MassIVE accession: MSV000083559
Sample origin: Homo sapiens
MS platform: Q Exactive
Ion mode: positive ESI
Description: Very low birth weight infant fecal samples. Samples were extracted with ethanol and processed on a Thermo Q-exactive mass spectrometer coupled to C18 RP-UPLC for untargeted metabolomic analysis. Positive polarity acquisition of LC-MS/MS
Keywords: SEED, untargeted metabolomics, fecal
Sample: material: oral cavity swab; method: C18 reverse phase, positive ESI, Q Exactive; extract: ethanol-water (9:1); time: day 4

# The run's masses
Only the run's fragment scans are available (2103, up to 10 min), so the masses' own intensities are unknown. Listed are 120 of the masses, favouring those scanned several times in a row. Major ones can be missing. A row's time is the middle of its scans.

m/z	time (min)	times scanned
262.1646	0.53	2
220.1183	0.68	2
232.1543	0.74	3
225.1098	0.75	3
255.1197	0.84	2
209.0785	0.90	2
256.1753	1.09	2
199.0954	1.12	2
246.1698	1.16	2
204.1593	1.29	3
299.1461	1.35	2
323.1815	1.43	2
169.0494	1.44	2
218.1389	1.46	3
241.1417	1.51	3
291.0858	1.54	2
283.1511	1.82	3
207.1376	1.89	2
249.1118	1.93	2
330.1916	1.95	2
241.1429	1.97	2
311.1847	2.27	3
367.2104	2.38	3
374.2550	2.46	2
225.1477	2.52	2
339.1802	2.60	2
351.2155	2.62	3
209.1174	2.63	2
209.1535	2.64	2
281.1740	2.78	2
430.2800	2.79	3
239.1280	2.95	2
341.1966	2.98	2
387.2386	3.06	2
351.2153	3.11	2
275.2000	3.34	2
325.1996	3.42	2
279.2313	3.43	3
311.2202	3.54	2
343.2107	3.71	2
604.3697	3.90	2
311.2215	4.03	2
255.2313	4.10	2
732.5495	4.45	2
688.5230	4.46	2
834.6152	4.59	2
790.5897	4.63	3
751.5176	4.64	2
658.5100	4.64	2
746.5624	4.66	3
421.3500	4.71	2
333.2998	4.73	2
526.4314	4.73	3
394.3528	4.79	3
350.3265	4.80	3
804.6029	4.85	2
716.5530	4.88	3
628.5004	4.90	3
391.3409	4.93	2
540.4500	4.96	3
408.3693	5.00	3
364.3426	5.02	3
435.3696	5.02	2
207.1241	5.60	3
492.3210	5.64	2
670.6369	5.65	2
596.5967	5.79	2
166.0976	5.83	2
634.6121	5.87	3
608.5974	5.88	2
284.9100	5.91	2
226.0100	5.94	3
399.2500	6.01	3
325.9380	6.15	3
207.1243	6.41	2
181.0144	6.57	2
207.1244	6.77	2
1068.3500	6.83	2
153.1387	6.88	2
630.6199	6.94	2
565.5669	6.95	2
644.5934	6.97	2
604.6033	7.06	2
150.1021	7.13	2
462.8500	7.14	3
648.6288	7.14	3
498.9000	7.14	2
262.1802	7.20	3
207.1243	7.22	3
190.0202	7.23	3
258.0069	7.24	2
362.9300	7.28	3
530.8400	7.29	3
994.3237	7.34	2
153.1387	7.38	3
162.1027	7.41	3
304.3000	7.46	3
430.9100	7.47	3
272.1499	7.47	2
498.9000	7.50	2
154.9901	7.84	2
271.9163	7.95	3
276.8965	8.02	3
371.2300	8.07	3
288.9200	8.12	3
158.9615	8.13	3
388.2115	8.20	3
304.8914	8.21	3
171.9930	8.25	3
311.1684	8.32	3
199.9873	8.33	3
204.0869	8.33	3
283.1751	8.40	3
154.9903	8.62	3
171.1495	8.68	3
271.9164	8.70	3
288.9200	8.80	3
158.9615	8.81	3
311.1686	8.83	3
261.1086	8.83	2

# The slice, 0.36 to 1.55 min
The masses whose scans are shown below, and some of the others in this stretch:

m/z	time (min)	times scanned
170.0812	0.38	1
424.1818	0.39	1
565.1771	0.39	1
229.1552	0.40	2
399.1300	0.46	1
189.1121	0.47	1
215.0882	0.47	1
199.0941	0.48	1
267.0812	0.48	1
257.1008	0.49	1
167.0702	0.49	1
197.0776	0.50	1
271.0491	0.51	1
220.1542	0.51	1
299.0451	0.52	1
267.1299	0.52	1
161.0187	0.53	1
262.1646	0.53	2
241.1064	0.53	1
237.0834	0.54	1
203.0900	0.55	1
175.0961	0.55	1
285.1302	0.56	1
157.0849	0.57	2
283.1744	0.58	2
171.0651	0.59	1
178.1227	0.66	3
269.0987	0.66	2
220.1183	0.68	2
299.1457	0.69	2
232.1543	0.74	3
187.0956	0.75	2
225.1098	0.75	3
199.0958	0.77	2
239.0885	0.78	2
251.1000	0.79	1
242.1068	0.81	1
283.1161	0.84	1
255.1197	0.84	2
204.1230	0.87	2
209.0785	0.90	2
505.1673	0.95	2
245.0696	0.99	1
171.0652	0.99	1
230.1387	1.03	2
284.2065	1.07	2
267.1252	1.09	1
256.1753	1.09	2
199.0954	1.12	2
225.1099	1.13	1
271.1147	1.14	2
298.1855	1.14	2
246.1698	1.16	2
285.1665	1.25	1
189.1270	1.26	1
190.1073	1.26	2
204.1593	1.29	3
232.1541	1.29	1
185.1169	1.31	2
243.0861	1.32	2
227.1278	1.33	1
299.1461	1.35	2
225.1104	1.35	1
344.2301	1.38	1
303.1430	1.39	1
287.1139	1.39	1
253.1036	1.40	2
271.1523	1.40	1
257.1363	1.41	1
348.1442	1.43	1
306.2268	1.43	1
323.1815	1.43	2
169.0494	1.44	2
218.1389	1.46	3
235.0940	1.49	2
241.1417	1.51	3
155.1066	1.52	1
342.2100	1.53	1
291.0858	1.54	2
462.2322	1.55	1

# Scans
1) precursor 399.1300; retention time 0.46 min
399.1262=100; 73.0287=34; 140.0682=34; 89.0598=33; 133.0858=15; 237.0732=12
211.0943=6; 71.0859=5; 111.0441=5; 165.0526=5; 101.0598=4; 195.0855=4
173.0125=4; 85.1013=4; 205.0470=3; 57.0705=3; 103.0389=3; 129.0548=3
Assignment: By mass alone: 103.0389 C4H7O3+, 89.0598 C4H9O2+, 85.1013 C6H13+, 73.0287 C3H5O2+, 71.0859 C5H11+, 57.0705 C4H9+. Possible markers: 89.0598 (polyethylene glycol unit).

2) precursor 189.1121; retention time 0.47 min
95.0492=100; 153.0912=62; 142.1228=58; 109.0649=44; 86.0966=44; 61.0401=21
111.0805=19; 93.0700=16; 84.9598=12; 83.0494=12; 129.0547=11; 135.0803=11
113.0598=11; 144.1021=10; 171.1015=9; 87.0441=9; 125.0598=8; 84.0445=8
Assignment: Precursor loses 2 H2O to 153.0912, 3 H2O to 135.0803. By mass alone: 87.0441 C4H7O2+, 86.0966 C5H12N+. Possible markers: 86.0966 (leucine or isoleucine immonium).

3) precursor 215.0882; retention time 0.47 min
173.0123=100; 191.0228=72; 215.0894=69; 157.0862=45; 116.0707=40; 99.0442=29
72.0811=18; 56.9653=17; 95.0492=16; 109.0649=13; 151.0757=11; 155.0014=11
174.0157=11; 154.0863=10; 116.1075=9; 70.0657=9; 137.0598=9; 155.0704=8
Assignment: Ion formula probably C8H16NaO5+. Another ion of the same compound would help confirm this. Much of the strong signal is not assigned to this ion.

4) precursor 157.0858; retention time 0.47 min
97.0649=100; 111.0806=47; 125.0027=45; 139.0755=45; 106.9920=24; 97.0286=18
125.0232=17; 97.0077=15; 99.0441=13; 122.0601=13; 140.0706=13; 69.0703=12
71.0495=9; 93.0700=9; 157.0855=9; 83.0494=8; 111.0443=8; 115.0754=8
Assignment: Ion C8H13O3+, likely [M+H]+ of C8H12O3; structure open. Confidence 0.75.
Annotated peaks: 157.0855 = C8H13O3+ precursor; 139.0755 = C8H11O2+ (H2O lost); 115.0754 = C6H11O2+ (C2H2O lost); 111.0806 = C7H11O+ (CH2O2 lost); 111.0443 = C6H7O2+ (C2H6O lost); 99.0441 = C5H7O2+ (C3H6O lost); 97.0649 = C6H9O+ (C2H4O2 lost); 97.0286 = C5H5O2+ (C3H8O lost); 93.0700 = C7H9+ (CH2O2 + H2O lost); 83.0494 = C5H7O+ (C3H6O2 lost); 71.0495 = C4H7O+ (C4H6O2 lost); 69.0703 = C5H9+ (C3H4O3 lost)
Ranked candidates for C8H12O3 [M+H]+: 6-(2-oxopropyl)oxan-2-one, CC(=O)CC1CCCC(=O)O1: 0.04; 5-butanoyloxolan-2-one, CCCC(=O)C1CCC(=O)O1: 0.04; 3-(3-oxobutyl)oxolan-2-one, CC(=O)CCC1CCOC1=O: 0.03; other: 0.89

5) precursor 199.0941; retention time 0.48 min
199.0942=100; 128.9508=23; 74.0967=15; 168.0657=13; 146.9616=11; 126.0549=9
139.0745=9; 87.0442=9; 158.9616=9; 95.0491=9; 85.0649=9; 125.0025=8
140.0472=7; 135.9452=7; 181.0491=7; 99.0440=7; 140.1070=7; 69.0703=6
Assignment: Ion C8H16NaO4+, likely [M+Na]+ of C8H16O4; structure open.

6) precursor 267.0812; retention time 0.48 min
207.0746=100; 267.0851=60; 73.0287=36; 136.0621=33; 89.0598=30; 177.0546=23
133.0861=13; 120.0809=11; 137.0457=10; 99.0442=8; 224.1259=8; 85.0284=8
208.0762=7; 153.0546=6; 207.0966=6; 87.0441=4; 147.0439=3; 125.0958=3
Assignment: By mass alone: 120.0809 C8H10N+, 89.0598 C4H9O2+, 85.0284 C4H5O2+, 73.0287 C3H5O2+. Possible markers: 89.0598 (polyethylene glycol unit).

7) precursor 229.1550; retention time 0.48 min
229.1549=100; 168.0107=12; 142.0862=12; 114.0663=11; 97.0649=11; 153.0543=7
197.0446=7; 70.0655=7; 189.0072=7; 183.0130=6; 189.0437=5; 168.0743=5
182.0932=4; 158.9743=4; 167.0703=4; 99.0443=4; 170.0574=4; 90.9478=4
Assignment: Ion formula probably C11H21N2O3+. This scan alone may not settle the call.

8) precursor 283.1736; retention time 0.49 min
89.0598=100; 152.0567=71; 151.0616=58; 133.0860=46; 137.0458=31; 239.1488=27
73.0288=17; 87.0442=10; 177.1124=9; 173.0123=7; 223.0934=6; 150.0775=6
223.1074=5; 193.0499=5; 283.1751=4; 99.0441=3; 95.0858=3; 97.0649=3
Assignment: [M+H]+ of C12H26O7; best candidate, uncertain: Hexaethylene glycol, OCCOCCOCCOCCOCCOCCO. This scan alone may not settle the call. Confidence 0.50.
Annotated peaks: 283.1751 = C12H27O7+ precursor; 239.1488 = C10H23O6+ (C2H4O lost); 177.1124 = C8H17O4+; 133.0860 = C6H13O3+; 89.0598 = C4H9O2+; 87.0442 = C4H7O2+; 73.0288 = C3H5O2+
Ranked candidates for C12H26O7 [M+H]+: Hexaethylene glycol, OCCOCCOCCOCCOCCOCCO: 0.50; other: 0.50

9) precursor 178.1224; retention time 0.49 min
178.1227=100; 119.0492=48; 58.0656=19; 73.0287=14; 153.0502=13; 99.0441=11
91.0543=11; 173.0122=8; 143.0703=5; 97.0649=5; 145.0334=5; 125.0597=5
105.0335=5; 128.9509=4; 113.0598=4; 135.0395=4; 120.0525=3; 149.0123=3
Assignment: Tentatively trimethyl(phenacyl)azanium, C[N+](C)(C)CC(=O)c1ccccc1 or a related isomer (C11H16NO, [M]+). Confidence 0.51.
Annotated peaks: 178.1227 = C11H16NO+ precursor; 119.0492 = C8H7O+ (C3H9N lost); 105.0335 = C7H5O+ (C4H11N lost); 97.0649 = C6H9O+ (C5H7N lost); 91.0543 = C7H7+ (C4H9NO lost); 58.0656 = C3H8N+
Ranked candidates for C11H16NO [M]+: trimethyl(phenacyl)azanium, C[N+](C)(C)CC(=O)c1ccccc1: 0.49; other: 0.51

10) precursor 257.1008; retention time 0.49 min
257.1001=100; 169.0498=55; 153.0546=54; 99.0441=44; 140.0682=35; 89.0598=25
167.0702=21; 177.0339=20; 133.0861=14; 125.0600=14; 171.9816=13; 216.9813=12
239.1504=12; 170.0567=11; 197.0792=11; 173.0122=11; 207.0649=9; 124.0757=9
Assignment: Precursor loses C2H4O2 to 197.0792. By mass alone: 89.0598 C4H9O2+. Possible markers: 89.0598 (polyethylene glycol unit).

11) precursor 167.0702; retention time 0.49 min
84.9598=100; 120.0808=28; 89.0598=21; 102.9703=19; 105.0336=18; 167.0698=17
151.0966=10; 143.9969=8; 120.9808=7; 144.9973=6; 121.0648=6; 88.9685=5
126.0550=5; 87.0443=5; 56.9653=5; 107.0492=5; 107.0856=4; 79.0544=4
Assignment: By mass alone: 89.0598 C4H9O2+. Possible markers: 89.0598 (polyethylene glycol unit).

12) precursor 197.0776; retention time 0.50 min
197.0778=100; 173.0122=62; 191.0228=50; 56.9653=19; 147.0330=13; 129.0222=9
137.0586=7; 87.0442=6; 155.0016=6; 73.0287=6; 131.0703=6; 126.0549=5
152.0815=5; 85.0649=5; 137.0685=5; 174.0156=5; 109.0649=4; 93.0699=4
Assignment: Ion formula probably C8H14NaO4+. This scan alone may not settle the call. Much of the strong signal is not assigned to this ion.

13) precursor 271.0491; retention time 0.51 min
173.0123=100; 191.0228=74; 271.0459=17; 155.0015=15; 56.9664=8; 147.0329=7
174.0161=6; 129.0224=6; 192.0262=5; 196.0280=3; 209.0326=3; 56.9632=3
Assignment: Likely metal adduct ion. Confidence 0.67.

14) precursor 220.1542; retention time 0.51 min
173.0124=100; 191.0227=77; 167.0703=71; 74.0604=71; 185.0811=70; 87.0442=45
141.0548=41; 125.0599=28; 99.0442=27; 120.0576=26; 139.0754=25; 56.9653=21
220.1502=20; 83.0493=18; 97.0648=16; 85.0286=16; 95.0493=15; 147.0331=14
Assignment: Ion formula C10H22NO4+; adduct and structure open. This scan alone may not settle the call. Much of the strong signal is not assigned to this ion.

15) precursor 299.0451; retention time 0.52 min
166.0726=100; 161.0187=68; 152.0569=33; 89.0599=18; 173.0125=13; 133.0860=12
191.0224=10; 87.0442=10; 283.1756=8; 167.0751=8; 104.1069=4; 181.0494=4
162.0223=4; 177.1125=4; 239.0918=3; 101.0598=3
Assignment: By mass alone: 89.0599 C4H9O2+, 87.0442 C4H7O2+. Possible markers: 89.0599 (polyethylene glycol unit).

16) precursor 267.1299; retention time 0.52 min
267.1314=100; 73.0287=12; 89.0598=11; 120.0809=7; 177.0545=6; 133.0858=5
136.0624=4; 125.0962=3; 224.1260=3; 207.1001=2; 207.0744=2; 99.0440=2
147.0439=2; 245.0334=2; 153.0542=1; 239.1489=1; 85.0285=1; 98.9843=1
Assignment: By mass alone: 89.0598 C4H9O2+, 85.0285 C4H5O2+, 73.0287 C3H5O2+. Possible markers: 89.0598 (polyethylene glycol unit).

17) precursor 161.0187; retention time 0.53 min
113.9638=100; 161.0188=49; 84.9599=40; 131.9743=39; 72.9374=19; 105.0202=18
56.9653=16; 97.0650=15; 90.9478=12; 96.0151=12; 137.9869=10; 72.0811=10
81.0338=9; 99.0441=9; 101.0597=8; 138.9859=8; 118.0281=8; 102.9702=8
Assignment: Unassigned.

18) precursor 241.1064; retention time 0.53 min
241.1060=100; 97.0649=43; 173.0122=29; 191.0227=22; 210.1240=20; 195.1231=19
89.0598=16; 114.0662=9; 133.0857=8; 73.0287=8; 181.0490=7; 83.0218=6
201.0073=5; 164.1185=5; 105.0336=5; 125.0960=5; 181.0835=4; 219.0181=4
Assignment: By mass alone: 89.0598 C4H9O2+, 73.0287 C3H5O2+. Possible markers: 89.0598 (polyethylene glycol unit).

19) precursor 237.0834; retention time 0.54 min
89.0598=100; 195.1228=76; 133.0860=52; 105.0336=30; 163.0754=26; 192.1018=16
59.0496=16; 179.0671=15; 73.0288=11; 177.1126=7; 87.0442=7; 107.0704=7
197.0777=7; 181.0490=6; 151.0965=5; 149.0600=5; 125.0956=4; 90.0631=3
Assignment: By mass alone: 107.0704 C4H11O3+, 89.0598 C4H9O2+, 87.0442 C4H7O2+, 73.0288 C3H5O2+, 59.0496 C3H7O+. Possible markers: 89.0598 (polyethylene glycol unit).

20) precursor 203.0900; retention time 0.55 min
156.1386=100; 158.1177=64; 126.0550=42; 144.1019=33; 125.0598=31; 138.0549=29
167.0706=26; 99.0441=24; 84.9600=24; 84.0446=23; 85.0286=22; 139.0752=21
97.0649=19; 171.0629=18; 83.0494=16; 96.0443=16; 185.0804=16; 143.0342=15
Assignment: Precursor loses H2O to 185.0804, CH4O to 171.0629. By mass alone: 85.0286 C4H5O2+, 84.0446 C4H6NO+, 83.0494 C5H7O+. Possible markers: 84.0446 (glutamate or glutamine fragment).

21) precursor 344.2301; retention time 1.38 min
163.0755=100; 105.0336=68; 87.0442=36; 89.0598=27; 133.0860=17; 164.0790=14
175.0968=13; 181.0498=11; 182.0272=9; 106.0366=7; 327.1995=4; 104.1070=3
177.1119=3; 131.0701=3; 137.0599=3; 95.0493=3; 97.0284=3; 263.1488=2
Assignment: [M+NH4]+ of C14H30O8, probably heptaethylene glycol, OCCOCCOCCOCCOCCOCCOCCO. Confidence 0.73. Likely class: Organooxygen compounds.
Annotated peaks: 175.0968 = C8H15O4+; 163.0755 = C10H11O2+; 133.0860 = C6H13O3+ (piece *CCOCCOCCO); 105.0336 = C7H5O+; 89.0598 = C4H9O2+ (piece *CCOCCO); 87.0442 = C4H7O2+
Ranked candidates for C14H30O8 [M+NH4]+: heptaethylene glycol, OCCOCCOCCOCCOCCOCCOCCO: 0.73; other: 0.27

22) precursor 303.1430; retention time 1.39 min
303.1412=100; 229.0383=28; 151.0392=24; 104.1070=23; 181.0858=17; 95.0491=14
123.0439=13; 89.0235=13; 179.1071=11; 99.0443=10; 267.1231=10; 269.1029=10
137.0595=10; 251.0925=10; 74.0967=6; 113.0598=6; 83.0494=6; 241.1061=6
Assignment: Precursor loses 2 H2O to 267.1231. By mass alone: 104.1070 C5H14NO+, 89.0235 C3H5O3+, 74.0967 C4H12N+. Possible markers: 104.1070 (choline).

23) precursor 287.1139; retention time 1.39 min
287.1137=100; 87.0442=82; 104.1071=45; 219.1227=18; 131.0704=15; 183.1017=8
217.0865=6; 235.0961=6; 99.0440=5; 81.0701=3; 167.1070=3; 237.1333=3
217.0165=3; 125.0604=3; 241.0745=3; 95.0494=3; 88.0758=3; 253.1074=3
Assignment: Candidate ion formulas, none certain: C14H15N4O3+, score 0.56. The first would be C14H14N4O3 as [M+H]+. Assuming C14H15N4O3+: assigned product ions: 131.0704 C6H11O3+, 99.0440 C5H7O2+, 87.0442 C4H7O2+.

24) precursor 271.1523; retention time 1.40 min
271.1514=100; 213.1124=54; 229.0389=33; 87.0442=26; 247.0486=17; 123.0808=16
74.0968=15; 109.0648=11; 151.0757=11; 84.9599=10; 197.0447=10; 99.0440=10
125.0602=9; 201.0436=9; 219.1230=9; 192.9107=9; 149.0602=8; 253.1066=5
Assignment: Ion formula probably C12H24NaO5+. The call may need more than this one scan.

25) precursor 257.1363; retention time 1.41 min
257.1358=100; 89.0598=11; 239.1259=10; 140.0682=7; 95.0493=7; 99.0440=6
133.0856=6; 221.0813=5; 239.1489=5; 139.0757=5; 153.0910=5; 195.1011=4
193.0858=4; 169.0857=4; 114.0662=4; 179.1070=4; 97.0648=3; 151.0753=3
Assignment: Ion formula probably C11H22NaO5+. This scan alone may not settle the call. Confidence 0.69.
Annotated peaks: 257.1358 = C11H22NaO5+ precursor; 239.1259 = C11H20NaO4+ (H2O lost); 179.1070 = C11H15O2+; 169.0857 = C9H13O3+; 153.0910 = C9H13O2+; 151.0753 = C9H11O2+; 139.0757 = C8H11O2+; 133.0856 = C6H13O3+; 99.0440 = C5H7O2+; 97.0648 = C6H9O+; 95.0493 = C6H7O+; 89.0598 = C4H9O2+

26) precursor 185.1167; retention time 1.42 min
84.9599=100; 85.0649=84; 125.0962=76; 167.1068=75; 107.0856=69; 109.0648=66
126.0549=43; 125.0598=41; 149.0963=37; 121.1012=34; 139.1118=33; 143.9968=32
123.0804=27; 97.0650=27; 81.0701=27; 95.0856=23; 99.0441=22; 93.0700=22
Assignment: Ion C10H17O3+, likely [M+H]+ of C10H16O3; structure open. Confidence 0.82.
Annotated peaks: 167.1068 = C10H15O2+ (H2O lost); 149.0963 = C10H13O+ (2 H2O lost); 139.1118 = C9H15O+ (CH2O2 lost); 125.0962 = C8H13O+ (C2H4O2 lost); 125.0598 = C7H9O2+ (C3H8O lost); 123.0804 = C8H11O+ (C2H6O2 lost); 121.1012 = C9H13+ (CH2O2 + H2O lost); 109.0648 = C7H9O+ (C3H8O2 lost); 107.0856 = C8H11+ (C2H6O3 lost); 99.0441 = C5H7O2+ (C5H10O lost); 97.0650 = C6H9O+ (C4H8O2 lost); 95.0856 = C7H11+ (C3H6O3 lost); 93.0700 = C7H9+ (C3H8O3 lost); 85.0649 = C5H9O+; 81.0701 = C6H9+

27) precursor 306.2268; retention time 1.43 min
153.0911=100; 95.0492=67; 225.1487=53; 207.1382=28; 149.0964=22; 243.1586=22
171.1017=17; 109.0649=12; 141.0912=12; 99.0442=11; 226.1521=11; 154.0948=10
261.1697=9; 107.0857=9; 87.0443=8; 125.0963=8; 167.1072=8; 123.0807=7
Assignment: Ion formula probably C15H32NO5+. Confidence 0.69.
Annotated peaks: 261.1697 = C13H25O5+ (C2H7N lost); 243.1586 = C13H23O4+; 225.1487 = C13H21O3+; 207.1382 = C13H19O2+; 167.1072 = C10H15O2+; 153.0911 = C9H13O2+; 149.0964 = C10H13O+; 141.0912 = C8H13O2+; 125.0963 = C8H13O+; 123.0807 = C8H11O+; 109.0649 = C7H9O+; 107.0857 = C8H11+; 99.0442 = C5H7O2+; 95.0492 = C6H7O+; 87.0443 = C4H7O2+

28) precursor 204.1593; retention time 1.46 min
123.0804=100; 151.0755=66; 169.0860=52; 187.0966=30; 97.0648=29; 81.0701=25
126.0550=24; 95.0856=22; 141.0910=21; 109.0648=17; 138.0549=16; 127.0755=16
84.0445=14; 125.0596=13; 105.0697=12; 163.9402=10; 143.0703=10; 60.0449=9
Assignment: Ion C10H22NO3+, likely [M+NH4]+ of C10H18O3; structure open. Confidence 0.76.
Annotated peaks: 141.0910 = C8H13O2+; 127.0755 = C7H11O2+; 123.0804 = C8H11O+; 109.0648 = C7H9O+; 105.0697 = C8H9+; 97.0648 = C6H9O+; 95.0856 = C7H11+; 81.0701 = C6H9+

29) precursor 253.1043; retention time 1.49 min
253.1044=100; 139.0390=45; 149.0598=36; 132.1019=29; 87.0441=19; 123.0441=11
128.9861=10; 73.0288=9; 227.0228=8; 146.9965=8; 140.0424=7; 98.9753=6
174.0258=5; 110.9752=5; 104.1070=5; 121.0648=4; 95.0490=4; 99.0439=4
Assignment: Ion C11H18NaO5+, likely [M+Na]+ of C11H18O5; structure open. This scan alone may not settle the call. Confidence 0.87.
Annotated peaks: 253.1044 = C11H18NaO5+ precursor; 149.0598 = C9H9O2+; 139.0390 = C7H7O3+; 123.0441 = C7H7O2+; 121.0648 = C8H9O+; 99.0439 = C5H7O2+; 95.0490 = C6H7O+; 87.0441 = C4H7O2+; 73.0288 = C3H5O2+

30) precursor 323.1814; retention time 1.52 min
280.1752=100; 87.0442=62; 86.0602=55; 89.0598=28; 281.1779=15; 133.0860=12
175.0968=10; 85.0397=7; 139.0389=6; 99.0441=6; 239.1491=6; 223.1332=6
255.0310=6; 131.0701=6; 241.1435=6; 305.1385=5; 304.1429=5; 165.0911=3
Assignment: Candidate ion formulas, none certain: C13H27N2O7+, score 0.26. Precursor loses HNCO to 280.1752. By mass alone: 89.0598 C4H9O2+, 87.0442 C4H7O2+, 86.0602 C4H8NO+, 85.0397 C3H5N2O+. Possible markers: 89.0598 (polyethylene glycol unit).

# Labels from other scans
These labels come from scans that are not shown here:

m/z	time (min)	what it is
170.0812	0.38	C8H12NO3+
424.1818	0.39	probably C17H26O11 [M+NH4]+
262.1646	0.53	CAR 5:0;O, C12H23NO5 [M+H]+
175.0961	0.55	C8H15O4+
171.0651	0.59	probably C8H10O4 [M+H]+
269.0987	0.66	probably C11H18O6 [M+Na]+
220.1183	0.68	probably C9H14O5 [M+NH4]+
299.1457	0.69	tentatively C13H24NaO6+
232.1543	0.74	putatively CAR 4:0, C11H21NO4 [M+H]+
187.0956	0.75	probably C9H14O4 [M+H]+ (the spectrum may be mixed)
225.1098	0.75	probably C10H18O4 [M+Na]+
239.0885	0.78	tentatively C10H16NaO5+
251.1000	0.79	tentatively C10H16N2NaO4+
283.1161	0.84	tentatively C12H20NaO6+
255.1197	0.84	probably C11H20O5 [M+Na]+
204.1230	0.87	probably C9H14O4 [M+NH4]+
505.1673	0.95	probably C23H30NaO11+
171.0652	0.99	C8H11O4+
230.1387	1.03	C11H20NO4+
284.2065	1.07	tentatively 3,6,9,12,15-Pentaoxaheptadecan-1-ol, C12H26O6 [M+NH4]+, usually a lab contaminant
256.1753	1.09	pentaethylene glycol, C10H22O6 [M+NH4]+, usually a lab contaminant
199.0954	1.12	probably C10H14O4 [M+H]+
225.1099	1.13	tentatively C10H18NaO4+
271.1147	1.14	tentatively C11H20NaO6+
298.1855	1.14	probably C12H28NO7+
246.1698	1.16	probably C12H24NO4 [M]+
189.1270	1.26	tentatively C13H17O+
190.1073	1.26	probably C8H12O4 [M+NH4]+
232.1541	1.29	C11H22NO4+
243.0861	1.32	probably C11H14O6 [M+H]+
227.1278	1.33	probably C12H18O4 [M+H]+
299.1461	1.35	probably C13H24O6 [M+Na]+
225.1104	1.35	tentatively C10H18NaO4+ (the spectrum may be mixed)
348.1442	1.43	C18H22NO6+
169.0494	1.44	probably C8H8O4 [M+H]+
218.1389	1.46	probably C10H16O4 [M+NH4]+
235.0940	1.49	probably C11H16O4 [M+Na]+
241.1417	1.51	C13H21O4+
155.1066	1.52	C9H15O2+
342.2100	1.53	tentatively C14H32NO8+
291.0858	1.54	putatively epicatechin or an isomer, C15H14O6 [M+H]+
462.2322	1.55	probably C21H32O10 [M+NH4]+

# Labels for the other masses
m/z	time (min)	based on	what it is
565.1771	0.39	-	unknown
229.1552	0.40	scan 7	tentatively C11H21N2O3+
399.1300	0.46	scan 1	unknown
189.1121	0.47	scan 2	unknown
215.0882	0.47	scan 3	tentatively C8H16NaO5+ (the spectrum may be mixed)
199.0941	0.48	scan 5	probably C8H16O4 [M+Na]+
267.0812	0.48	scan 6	unknown
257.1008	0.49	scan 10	unknown
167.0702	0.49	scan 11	unknown
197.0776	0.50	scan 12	tentatively C8H14NaO4+ (the spectrum may be mixed)
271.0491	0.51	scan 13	probably a metal adduct ion
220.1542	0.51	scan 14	probably C10H22NO4+ (the spectrum may be mixed)
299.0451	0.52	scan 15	unknown
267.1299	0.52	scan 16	unknown
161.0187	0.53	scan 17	unknown
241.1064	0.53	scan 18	unknown
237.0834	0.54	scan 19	unknown
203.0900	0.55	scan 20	unknown
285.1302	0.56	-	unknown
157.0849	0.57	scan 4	probably C8H12O3 [M+H]+
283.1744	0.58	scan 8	tentatively Hexaethylene glycol, C12H26O7 [M+H]+, usually a lab contaminant
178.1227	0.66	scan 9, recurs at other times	tentatively trimethyl(phenacyl)azanium or an isomer, C11H16NO [M]+ (perhaps background, or a peak's tail)
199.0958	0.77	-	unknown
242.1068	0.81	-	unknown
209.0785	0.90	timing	probably [M+Na]+ of the molecule that gives 204.1230 (C9H14O4)
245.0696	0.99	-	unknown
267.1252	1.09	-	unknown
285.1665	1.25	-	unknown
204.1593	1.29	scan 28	probably C10H18O3 [M+NH4]+
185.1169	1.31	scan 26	probably C10H16O3 [M+H]+
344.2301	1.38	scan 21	likely heptaethylene glycol, C14H30O8 [M+NH4]+, usually a lab contaminant
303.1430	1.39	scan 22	unknown
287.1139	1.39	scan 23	unknown
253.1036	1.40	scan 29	probably C11H18O5 [M+Na]+
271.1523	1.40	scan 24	tentatively C12H24NaO5+
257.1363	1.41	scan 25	tentatively C11H22NaO5+
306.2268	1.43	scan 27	tentatively C15H32NO5+
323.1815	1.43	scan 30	unknown

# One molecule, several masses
- At 0.87 min, 2 masses probably come from one molecule, C9H14O4: 204.1230 [M+NH4]+ and 209.0785 [M+Na]+.